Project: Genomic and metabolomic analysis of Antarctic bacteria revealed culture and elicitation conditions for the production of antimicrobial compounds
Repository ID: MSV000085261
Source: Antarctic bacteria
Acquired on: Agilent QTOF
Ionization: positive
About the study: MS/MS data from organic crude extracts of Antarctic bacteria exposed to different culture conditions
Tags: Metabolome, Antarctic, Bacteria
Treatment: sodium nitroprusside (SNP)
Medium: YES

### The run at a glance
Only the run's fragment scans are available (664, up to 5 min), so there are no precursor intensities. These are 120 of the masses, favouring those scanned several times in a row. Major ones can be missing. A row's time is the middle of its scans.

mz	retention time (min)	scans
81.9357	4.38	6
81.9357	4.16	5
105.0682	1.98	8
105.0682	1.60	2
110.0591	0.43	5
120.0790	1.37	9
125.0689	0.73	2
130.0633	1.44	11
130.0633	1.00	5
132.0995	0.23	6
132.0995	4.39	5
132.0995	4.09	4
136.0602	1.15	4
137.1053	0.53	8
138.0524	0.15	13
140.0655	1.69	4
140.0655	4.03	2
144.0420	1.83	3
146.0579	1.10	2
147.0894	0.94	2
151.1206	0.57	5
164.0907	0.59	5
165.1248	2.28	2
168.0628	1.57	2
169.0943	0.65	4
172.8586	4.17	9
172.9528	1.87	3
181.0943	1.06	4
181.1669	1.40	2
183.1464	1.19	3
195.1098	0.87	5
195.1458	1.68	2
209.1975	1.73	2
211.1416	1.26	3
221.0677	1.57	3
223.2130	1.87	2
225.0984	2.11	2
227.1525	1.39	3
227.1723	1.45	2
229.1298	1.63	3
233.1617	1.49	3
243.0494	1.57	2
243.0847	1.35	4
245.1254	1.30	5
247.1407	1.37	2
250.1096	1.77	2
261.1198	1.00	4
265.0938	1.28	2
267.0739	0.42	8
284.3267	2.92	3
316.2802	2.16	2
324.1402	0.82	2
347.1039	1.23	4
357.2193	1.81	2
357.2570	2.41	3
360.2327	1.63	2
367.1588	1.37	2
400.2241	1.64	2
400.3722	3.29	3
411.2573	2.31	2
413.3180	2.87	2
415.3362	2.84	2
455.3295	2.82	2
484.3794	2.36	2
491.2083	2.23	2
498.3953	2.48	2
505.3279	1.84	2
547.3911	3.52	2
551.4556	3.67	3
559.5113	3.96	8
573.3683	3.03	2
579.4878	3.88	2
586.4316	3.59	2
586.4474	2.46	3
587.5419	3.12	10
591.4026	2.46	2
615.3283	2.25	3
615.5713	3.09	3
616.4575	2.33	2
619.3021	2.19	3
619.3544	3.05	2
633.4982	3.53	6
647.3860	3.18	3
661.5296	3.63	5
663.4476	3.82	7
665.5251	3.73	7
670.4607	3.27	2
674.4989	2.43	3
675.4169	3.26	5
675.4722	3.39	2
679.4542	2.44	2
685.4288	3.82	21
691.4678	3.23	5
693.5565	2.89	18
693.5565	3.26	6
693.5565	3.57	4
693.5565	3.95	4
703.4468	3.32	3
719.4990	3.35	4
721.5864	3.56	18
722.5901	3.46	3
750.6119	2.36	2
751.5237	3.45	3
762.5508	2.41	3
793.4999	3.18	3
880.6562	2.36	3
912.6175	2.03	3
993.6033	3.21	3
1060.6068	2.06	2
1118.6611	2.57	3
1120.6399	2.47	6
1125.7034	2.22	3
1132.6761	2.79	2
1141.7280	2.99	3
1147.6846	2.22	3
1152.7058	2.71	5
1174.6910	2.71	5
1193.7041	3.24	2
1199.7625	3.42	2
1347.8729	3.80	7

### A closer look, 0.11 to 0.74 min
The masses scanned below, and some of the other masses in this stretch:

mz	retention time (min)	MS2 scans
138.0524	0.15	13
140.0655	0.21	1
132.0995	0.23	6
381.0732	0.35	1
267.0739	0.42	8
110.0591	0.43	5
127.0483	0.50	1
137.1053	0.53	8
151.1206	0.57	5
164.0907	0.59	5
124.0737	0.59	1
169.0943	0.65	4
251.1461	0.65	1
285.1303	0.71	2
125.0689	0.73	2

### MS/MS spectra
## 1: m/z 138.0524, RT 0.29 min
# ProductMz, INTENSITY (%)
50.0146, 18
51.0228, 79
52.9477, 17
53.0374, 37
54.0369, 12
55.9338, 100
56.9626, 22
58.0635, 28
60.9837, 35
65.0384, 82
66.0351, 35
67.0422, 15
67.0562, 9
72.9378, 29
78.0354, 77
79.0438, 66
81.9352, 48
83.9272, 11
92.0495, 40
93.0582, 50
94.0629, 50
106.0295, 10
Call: Best ion formula, uncertain: C5H9NNaO2+. This scan alone may not settle the call. Some main peaks are unassigned, so the spectrum may be mixed.

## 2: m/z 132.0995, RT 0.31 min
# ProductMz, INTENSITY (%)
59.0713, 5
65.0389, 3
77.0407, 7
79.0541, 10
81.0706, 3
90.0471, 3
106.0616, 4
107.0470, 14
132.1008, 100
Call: Ion C6H14NO2+, likely [M+H]+ of C6H13NO2; structure open.

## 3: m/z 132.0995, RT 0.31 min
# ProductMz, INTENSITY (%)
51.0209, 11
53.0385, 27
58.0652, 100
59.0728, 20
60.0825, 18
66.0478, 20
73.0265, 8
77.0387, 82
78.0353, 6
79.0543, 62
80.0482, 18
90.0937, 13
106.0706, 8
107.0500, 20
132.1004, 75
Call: Small ions: 58.0652 C3H8N+.

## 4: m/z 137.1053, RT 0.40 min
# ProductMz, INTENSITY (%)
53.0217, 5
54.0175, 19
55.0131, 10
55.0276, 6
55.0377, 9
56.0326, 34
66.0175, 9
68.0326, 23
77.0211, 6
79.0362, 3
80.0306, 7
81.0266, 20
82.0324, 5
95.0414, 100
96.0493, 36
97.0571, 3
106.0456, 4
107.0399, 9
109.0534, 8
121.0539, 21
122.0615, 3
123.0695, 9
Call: Best ion formula, uncertain: C8H13N2+. This scan alone may not settle the call. Some main peaks are unassigned, so the spectrum may be mixed.

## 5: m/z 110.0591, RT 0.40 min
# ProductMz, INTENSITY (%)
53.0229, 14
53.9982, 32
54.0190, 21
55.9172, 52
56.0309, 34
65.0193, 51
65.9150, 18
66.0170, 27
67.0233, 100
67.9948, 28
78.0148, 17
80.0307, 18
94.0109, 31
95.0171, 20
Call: Best ion formula, uncertain: C6H8NO+. This scan alone may not settle the call. Some main peaks are unassigned, so the spectrum may be mixed.

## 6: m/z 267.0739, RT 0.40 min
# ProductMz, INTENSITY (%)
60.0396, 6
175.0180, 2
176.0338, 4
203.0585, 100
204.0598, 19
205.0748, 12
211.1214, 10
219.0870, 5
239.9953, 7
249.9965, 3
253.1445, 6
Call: Best ion formula, uncertain: C10H16N2NaO3S+. This scan alone may not settle the call.
Chance of each structure for C10H16N2O3S [M+Na]+: Cyclo(L-Pro-OMet), C[S+]([O-])CCC1NC(=O)C2CCCN2C1=O: 22%; other: 78%
Peak formulas, by exact mass: 205.0748 C9H14N2NaS+ loss of CH2O3

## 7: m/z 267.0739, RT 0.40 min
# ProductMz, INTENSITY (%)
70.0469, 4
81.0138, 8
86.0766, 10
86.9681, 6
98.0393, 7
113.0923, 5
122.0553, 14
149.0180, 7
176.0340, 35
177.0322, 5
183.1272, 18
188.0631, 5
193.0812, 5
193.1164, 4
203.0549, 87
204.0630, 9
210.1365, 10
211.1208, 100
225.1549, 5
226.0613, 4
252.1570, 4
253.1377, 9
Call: Best ion formula, uncertain: C10H16N2NaO3S+. This scan alone may not settle the call.

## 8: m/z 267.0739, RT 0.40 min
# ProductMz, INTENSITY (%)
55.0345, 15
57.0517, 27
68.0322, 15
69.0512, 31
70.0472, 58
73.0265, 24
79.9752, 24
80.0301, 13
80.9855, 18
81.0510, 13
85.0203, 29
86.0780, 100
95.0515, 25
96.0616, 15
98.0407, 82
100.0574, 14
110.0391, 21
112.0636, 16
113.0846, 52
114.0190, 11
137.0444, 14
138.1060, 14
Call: Best ion formula, uncertain: C10H16N2NaO3S+. This scan alone may not settle the call. Some main peaks are unassigned, so the spectrum may be mixed.

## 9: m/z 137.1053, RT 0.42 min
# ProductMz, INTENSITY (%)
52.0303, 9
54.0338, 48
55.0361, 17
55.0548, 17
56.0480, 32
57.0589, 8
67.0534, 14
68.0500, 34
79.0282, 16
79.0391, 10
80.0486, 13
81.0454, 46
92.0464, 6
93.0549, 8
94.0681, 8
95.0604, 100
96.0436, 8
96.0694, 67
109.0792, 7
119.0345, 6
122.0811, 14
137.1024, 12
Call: Ion C8H13N2+, likely [M+H]+ of C8H12N2; structure open.
Peak formulas, by exact mass: 54.0338 C3H4N+ loss of C5H9N; 55.0548 C4H7+ loss of C4H6N2; 56.0480 C3H6N+ loss of C5H7N; 67.0534 C5H7+ loss of C3H6N2; 68.0500 C4H6N+ loss of C4H7N; 79.0282 C4H3N2+ loss of C4H10; 80.0486 C5H6N+ loss of C3H7N; 81.0454 C4H5N2+ loss of C4H8; 95.0604 C5H7N2+ loss of C3H6

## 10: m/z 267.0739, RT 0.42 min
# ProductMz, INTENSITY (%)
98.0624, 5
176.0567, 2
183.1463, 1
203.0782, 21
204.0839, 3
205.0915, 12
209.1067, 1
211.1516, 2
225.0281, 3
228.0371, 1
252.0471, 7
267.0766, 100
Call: Best ion formula, uncertain: C10H16N2NaO3S+. This scan alone may not settle the call.

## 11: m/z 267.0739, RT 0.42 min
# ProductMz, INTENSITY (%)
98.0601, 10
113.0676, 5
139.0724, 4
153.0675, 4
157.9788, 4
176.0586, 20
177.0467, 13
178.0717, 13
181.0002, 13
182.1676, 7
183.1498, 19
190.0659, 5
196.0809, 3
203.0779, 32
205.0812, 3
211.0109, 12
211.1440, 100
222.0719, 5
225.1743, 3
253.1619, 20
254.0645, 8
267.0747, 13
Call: Best ion formula, uncertain: C10H16N2NaO3S+. This scan alone may not settle the call. Some main peaks are unassigned, so the spectrum may be mixed.

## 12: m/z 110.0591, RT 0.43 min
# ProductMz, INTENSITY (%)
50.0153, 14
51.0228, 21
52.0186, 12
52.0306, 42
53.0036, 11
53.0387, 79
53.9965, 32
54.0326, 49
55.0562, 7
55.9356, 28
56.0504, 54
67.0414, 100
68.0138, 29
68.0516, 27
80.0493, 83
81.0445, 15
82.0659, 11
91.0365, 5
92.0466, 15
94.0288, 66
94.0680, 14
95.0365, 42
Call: Ion C6H8NO+, likely [M+H]+ of C6H7NO; structure open.
Chance of each structure: 6-Methyl-3-hydroxypyridine, Cc1ccc(O)cn1 as [M+H]+: 19%; 1-methylpyridin-1-ium-4-ol, C[n+]1ccc(O)cc1 as [M+H]+: 8%; other: 73%
Peak formulas, by exact mass: 51.0228 C4H3+ loss of C2H5NO; 52.0186 C3H2N+ loss of C3H6O; 53.0036 C3HO+ loss of C3H7N; 53.0387 C4H5+ loss of C2H3NO; 53.9965 C2NO+ loss of C4H8; 54.0326 C3H4N+ loss of C3H4O; 56.0504 C3H6N+ loss of C3H2O; 68.0138 C3H2NO+ loss of C3H6; 80.0493 C5H6N+ loss of CH2O; 82.0659 C5H8N+ loss of CO; 94.0288 C5H4NO+ loss of CH4

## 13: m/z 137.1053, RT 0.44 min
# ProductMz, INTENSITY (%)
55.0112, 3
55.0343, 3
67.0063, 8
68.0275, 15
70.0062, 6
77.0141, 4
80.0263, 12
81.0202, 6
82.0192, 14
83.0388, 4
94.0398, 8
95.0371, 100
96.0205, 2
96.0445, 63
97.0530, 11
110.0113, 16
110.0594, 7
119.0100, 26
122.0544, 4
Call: Composition C8H13N2+; not identified further. This scan alone may not settle the call.

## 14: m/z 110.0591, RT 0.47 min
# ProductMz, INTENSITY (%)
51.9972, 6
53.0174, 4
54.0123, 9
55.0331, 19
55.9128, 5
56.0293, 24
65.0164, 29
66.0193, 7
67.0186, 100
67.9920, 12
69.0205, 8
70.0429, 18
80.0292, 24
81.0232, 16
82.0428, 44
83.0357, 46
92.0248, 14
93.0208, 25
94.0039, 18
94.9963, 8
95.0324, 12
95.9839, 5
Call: Composition C6H8NO+; not identified further. This scan alone may not settle the call.

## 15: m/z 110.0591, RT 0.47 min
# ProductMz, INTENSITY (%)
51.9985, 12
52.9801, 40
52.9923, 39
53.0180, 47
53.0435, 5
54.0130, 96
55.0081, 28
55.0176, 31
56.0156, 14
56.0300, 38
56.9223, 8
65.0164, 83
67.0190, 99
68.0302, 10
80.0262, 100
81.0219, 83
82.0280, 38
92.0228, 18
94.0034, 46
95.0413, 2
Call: Ion C6H8NO+, likely [M+H]+ of C6H7NO; structure open. Some main peaks are unassigned, so the spectrum may be mixed.

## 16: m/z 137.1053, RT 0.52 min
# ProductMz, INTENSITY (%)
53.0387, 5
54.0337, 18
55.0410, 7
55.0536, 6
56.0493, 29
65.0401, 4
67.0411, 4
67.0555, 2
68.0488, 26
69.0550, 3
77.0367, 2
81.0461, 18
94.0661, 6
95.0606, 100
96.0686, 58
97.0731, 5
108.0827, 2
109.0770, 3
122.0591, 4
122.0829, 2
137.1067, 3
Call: Ion C8H13N2+, likely [M+H]+ of C8H12N2; structure open.
Peak formulas, by exact mass: 53.0387 C4H5+ loss of C4H8N2; 54.0337 C3H4N+ loss of C5H9N; 55.0536 C4H7+ loss of C4H6N2; 56.0493 C3H6N+ loss of C5H7N; 68.0488 C4H6N+ loss of C4H7N; 81.0461 C4H5N2+ loss of C4H8; 94.0661 C6H8N+ loss of C2H5N; 95.0606 C5H7N2+ loss of C3H6; 137.1067 C8H13N2+ precursor

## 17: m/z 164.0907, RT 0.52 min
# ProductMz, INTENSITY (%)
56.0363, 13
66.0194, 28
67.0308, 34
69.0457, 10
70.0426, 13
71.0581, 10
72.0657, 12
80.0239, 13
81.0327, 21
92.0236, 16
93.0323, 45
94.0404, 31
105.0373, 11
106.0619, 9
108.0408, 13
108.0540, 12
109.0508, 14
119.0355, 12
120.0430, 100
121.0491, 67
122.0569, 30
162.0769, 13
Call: [M+H]+ of C7H9N5: 6-dimethylaminopurine, CN(C)c1ncnc2nc[nH]c12.
Chance of each structure for C7H9N5 [M+H]+: 6-dimethylaminopurine, CN(C)c1ncnc2nc[nH]c12: 91%; other: 9%
Peak formulas, by exact mass: 69.0457 C3H5N2+ loss of C4H5N3; 80.0239 C3H2N3+ loss of C4H8N2; 92.0236 C4H2N3+ loss of C3H8N2; 94.0404 C4H4N3+ loss of C3H6N2; 108.0540 C5H6N3+ loss of C2H4N2; 109.0508 C4H5N4+ loss of C3H5N; 119.0355 C5H3N4+ loss of C2H7N; 121.0491 C5H5N4+ loss of C2H5N

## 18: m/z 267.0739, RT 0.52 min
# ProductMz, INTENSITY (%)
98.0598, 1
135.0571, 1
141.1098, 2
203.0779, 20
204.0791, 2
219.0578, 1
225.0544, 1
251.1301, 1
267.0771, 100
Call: Best ion formula, uncertain: C10H16N2NaO3S+. This scan alone may not settle the call.
Chance of each structure for C10H16N2O3S [M+Na]+: Cyclo(L-Pro-OMet), C[S+]([O-])CCC1NC(=O)C2CCCN2C1=O: 22%; other: 78%
Peak formulas, by exact mass: 98.0598 C5H8NO+ loss of C5H8NNaO2S; 135.0571 C4H11N2OS+ loss of C6H5NaO2; 203.0779 C9H12N2NaO2+ loss of CH4OS; 219.0578 C9H12N2NaOS+ loss of CH4O2; 267.0771 C10H16N2NaO3S+ precursor

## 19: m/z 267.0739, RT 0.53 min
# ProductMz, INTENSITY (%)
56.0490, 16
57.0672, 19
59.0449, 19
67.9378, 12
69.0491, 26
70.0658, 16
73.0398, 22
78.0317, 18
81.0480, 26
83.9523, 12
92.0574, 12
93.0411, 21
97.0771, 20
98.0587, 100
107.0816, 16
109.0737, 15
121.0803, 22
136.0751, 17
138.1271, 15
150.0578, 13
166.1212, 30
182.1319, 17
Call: Best ion formula, uncertain: C10H16N2NaO3S+. This scan alone may not settle the call.
Chance of each structure for C10H16N2O3S [M+Na]+: Cyclo(L-Pro-OMet), C[S+]([O-])CCC1NC(=O)C2CCCN2C1=O: 22%; other: 78%
Peak formulas, by exact mass: 56.0490 C3H6N+; 70.0658 C4H8N+ loss of C6H8NNaO3S; 73.0398 C2H5N2O+ loss of C8H11NaO2S; 78.0317 C3H5NNa+ loss of C7H11NO3S; 93.0411 C3H6N2Na+ loss of C7H10O3S; 97.0771 C5H9N2+ loss of C5H7NaO3S; 109.0737 C4H10N2Na+ loss of C6H6O3S; 121.0803 C4H13N2S+ loss of C6H3NaO3; 136.0751 C8H10NO+ loss of C2H6NNaO2S; 138.1271 C9H16N+ loss of CNNaO3S; 150.0578 C5H12NO2S+ loss of C5H4NNaO; 166.1212 C10H16NO+ loss of NNaO2S

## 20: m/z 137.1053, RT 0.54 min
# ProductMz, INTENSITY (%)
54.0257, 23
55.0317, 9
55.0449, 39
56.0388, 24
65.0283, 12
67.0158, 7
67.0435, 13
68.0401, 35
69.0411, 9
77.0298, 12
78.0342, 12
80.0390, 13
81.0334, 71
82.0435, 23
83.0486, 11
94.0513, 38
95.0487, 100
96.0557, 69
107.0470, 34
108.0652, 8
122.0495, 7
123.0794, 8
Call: Best ion formula, uncertain: C8H13N2+. This scan alone may not settle the call. Some main peaks are unassigned, so the spectrum may be mixed.

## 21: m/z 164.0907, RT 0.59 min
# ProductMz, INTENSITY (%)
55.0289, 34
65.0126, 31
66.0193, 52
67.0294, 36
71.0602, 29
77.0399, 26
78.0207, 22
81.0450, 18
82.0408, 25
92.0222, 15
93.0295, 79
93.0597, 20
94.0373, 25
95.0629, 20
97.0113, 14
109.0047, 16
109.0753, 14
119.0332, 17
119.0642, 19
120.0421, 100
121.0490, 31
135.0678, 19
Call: [M+H]+ of C7H9N5, probably 6-dimethylaminopurine, CN(C)c1ncnc2nc[nH]c12. This scan alone may not settle the call.
Chance of each structure for C7H9N5 [M+H]+: 6-dimethylaminopurine, CN(C)c1ncnc2nc[nH]c12: 79%; other: 21%
Peak formulas, by exact mass: 55.0289 C2H3N2+ loss of C5H7N3; 65.0126 C3HN2+ loss of C4H9N3; 67.0294 C3H3N2+ loss of C4H7N3; 71.0602 C3H7N2+ loss of C4H3N3; 81.0450 C4H5N2+ loss of C3H5N3; 82.0408 C3H4N3+ loss of C4H6N2; 109.0753 C6H9N2+ loss of CHN3; 119.0332 C5H3N4+ loss of C2H7N; 121.0490 C5H5N4+ loss of C2H5N

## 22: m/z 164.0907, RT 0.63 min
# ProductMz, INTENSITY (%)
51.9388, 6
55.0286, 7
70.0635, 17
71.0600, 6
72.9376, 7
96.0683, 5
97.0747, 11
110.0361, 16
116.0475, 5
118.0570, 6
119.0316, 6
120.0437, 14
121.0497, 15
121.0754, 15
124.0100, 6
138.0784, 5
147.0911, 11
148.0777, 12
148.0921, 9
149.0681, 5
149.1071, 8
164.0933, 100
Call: Best ion formula, uncertain: C7H10N5+. This scan alone may not settle the call.

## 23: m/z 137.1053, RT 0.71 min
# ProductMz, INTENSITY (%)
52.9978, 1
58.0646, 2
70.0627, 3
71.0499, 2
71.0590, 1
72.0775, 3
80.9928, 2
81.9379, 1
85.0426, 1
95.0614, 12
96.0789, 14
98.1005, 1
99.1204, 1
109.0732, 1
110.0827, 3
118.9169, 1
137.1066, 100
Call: Best ion formula, uncertain: C8H13N2+. This scan alone may not settle the call.
Peak formulas, by exact mass: 58.0646 C3H8N+ loss of C5H5N; 71.0590 C3H7N2+ loss of C5H6; 95.0614 C5H7N2+ loss of C3H6; 96.0789 C6H10N+ loss of C2H3N; 137.1066 C8H13N2+ precursor

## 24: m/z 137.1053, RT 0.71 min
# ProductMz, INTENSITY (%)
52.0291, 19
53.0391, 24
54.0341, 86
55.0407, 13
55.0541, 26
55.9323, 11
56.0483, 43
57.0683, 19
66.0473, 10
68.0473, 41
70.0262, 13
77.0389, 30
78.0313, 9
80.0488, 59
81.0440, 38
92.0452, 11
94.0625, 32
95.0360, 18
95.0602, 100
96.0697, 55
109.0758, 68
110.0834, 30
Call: Best ion formula, uncertain: C8H13N2+. This scan alone may not settle the call.
Peak formulas, by exact mass: 53.0391 C4H5+ loss of C4H8N2; 54.0341 C3H4N+ loss of C5H9N; 55.0541 C4H7+ loss of C4H6N2; 56.0483 C3H6N+ loss of C5H7N; 57.0683 C4H9+ loss of C4H4N2; 77.0389 C6H5+ loss of C2H8N2; 80.0488 C5H6N+ loss of C3H7N; 81.0440 C4H5N2+ loss of C4H8; 95.0602 C5H7N2+ loss of C3H6; 109.0758 C6H9N2+ loss of C2H4

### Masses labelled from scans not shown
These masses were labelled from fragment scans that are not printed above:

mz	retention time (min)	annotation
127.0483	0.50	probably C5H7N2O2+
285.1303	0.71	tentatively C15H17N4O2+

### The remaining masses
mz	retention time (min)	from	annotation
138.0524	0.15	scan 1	tentatively C5H9NNaO2+ (the spectrum may be mixed)
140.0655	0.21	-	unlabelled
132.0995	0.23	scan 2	probably C6H13NO2 [M+H]+
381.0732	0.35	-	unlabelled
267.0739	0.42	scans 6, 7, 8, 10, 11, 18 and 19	tentatively C10H16N2NaO3S+
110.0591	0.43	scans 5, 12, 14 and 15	probably C6H7NO [M+H]+
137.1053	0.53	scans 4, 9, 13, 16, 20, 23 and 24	probably C8H12N2 [M+H]+
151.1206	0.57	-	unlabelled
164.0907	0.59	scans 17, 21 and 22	6-dimethylaminopurine, C7H9N5 [M+H]+
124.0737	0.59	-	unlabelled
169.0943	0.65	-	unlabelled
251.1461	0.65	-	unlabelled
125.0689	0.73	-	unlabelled